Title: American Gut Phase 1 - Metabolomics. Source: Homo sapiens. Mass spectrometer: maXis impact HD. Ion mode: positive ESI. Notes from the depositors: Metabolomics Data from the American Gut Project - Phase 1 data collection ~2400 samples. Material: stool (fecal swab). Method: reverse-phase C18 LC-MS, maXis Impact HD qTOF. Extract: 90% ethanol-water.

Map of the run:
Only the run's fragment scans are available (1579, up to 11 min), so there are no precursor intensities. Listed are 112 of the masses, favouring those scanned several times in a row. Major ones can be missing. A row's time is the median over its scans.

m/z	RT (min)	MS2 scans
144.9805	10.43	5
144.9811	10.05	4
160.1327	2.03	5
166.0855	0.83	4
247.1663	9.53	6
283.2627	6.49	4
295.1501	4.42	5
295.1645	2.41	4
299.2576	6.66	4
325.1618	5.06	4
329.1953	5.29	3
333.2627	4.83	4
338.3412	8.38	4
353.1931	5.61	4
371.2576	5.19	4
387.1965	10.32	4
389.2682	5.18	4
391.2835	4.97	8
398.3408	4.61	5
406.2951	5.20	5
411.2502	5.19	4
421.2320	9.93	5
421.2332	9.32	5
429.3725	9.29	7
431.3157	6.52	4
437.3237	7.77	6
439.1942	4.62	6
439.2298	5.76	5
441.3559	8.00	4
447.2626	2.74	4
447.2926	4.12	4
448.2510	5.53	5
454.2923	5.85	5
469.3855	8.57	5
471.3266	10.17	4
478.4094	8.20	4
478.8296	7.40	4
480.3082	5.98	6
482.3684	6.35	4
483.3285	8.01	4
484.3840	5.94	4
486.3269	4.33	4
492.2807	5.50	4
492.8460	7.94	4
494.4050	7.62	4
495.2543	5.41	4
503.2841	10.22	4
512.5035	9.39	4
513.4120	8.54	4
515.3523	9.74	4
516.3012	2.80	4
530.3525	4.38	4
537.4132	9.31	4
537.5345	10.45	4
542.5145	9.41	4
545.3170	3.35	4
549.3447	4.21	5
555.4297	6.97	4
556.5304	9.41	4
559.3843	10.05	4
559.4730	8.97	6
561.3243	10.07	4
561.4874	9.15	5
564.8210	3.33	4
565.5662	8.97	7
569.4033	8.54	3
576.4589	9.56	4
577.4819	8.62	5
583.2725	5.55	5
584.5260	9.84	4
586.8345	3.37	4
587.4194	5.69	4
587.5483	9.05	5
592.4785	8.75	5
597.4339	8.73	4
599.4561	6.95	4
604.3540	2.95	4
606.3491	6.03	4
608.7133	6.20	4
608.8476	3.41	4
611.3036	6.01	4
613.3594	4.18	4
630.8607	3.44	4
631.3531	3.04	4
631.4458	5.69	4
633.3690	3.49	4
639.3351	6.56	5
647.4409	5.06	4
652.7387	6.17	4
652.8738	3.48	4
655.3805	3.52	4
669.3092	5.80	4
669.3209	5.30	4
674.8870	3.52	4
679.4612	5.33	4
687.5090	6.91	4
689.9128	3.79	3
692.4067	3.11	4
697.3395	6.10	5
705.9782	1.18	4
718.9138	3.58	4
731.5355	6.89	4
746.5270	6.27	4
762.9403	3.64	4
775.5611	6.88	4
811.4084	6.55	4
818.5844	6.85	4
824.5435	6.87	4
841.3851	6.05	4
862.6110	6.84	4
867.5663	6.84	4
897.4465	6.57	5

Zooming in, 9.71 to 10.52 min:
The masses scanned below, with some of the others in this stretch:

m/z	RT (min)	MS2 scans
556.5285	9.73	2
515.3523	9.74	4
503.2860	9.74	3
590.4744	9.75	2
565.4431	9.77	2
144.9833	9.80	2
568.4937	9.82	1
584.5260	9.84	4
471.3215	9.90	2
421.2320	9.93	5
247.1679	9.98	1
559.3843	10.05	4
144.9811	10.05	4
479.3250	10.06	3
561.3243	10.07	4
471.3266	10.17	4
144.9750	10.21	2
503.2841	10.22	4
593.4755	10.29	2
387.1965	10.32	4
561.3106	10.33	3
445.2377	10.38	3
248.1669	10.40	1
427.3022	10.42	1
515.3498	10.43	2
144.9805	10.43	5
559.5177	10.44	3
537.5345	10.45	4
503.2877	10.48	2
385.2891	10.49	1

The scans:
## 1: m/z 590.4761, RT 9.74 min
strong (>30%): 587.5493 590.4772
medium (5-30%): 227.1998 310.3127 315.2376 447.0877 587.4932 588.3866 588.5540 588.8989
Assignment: Tentative composition C34H65NNaO5+. Another ion of the same compound would help confirm this.

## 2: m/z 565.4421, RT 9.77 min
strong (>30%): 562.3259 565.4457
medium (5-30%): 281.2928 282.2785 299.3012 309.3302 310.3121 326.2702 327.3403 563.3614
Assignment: Tentative composition C32H62NaO6+. Another ion of the same compound would help confirm this.

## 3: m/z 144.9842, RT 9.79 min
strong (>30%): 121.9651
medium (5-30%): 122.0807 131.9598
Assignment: Likely inorganic or metal-containing ion.

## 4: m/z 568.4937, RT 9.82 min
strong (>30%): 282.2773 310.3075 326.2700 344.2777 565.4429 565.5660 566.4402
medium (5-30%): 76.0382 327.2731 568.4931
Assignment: The ion is C34H66NO5+. A better scan would help confirm this.

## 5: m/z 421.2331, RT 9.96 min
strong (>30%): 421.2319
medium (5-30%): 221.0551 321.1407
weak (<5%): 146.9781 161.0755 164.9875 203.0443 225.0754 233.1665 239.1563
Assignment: The ion is C18H39NaO7P+. A better scan would help confirm this.

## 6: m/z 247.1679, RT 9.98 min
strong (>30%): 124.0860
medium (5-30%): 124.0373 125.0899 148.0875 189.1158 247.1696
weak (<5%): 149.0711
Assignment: Tentative composition C12H19N6+. A better scan would help confirm this.

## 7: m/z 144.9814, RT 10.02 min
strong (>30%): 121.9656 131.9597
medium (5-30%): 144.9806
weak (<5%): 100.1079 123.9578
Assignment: Likely inorganic or metal-containing ion.

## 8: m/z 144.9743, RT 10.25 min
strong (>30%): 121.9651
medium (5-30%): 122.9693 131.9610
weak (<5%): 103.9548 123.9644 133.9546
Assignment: Likely inorganic or metal-containing ion.

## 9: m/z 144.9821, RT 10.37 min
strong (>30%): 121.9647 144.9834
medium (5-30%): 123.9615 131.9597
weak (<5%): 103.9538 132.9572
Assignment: Likely inorganic or metal-containing ion.

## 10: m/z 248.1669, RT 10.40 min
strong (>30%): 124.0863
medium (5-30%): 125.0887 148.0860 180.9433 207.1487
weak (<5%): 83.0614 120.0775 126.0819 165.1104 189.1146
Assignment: Not annotated.

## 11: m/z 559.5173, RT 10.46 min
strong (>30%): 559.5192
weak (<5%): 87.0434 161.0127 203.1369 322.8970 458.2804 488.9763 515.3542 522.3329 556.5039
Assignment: Tentative composition C34H68N2NaO2+. Another ion of the same compound would help confirm this.

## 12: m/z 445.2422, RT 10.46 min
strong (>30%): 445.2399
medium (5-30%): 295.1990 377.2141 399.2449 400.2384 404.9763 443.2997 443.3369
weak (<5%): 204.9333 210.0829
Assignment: Tentative composition C27H30FN4O+. A better scan would help confirm this.

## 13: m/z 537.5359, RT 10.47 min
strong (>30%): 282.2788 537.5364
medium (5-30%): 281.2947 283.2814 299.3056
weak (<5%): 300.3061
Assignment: Assigned product ions: 299.3056 C18H39N2O+, 282.2788 C18H36NO+, 281.2947 C18H37N2+. [M+H]+ of C34H68N2O2; a weak lead is N-[2-(hexadecanoylamino)ethyl]hexadecanamide, CCCCCCCCCCCCCCCC(=O)NCCNC(=O)CCCCCCCCCCCCCCC or something close to it. Likely class: Fatty Acyls.

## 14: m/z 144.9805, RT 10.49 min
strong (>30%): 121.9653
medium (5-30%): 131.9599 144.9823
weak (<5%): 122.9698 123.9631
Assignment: Likely inorganic or metal-containing ion.

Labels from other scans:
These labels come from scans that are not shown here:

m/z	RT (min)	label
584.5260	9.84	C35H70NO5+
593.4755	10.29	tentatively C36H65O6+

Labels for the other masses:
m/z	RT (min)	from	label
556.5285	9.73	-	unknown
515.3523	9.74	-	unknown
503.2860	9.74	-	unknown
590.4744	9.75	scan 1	tentatively C34H65NNaO5+
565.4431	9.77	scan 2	tentatively C32H62NaO6+
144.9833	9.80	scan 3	probably an inorganic or metal-containing ion
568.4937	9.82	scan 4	probably C34H66NO5+
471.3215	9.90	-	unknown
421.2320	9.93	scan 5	probably C18H39NaO7P+
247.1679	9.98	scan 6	tentatively C12H19N6+
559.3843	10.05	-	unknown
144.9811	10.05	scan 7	probably an inorganic or metal-containing ion
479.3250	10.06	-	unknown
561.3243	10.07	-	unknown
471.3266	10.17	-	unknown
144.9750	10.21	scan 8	probably an inorganic or metal-containing ion
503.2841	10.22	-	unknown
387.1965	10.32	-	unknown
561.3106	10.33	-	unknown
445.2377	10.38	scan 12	tentatively C27H30FN4O+
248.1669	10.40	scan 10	unknown
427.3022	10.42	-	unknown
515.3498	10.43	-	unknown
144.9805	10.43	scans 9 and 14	probably an inorganic or metal-containing ion
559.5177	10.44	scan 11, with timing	probably [M+Na]+ of the molecule that gives 537.5345 (tentatively N-[2-(hexadecanoylamino)ethyl]hexadecanamide or an isomer), usually a lab contaminant
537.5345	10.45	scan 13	tentatively N-[2-(hexadecanoylamino)ethyl]hexadecanamide or an isomer, C34H68N2O2 [M+H]+, usually a lab contaminant
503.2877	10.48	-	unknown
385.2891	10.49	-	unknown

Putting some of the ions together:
- At 10.45 min, 2 masses probably come from one molecule, tentatively N-[2-(hexadecanoylamino)ethyl]hexadecanamide or an isomer (C34H68N2O2), usually a lab contaminant: 537.5345 [M+H]+ and 559.5177 [M+Na]+.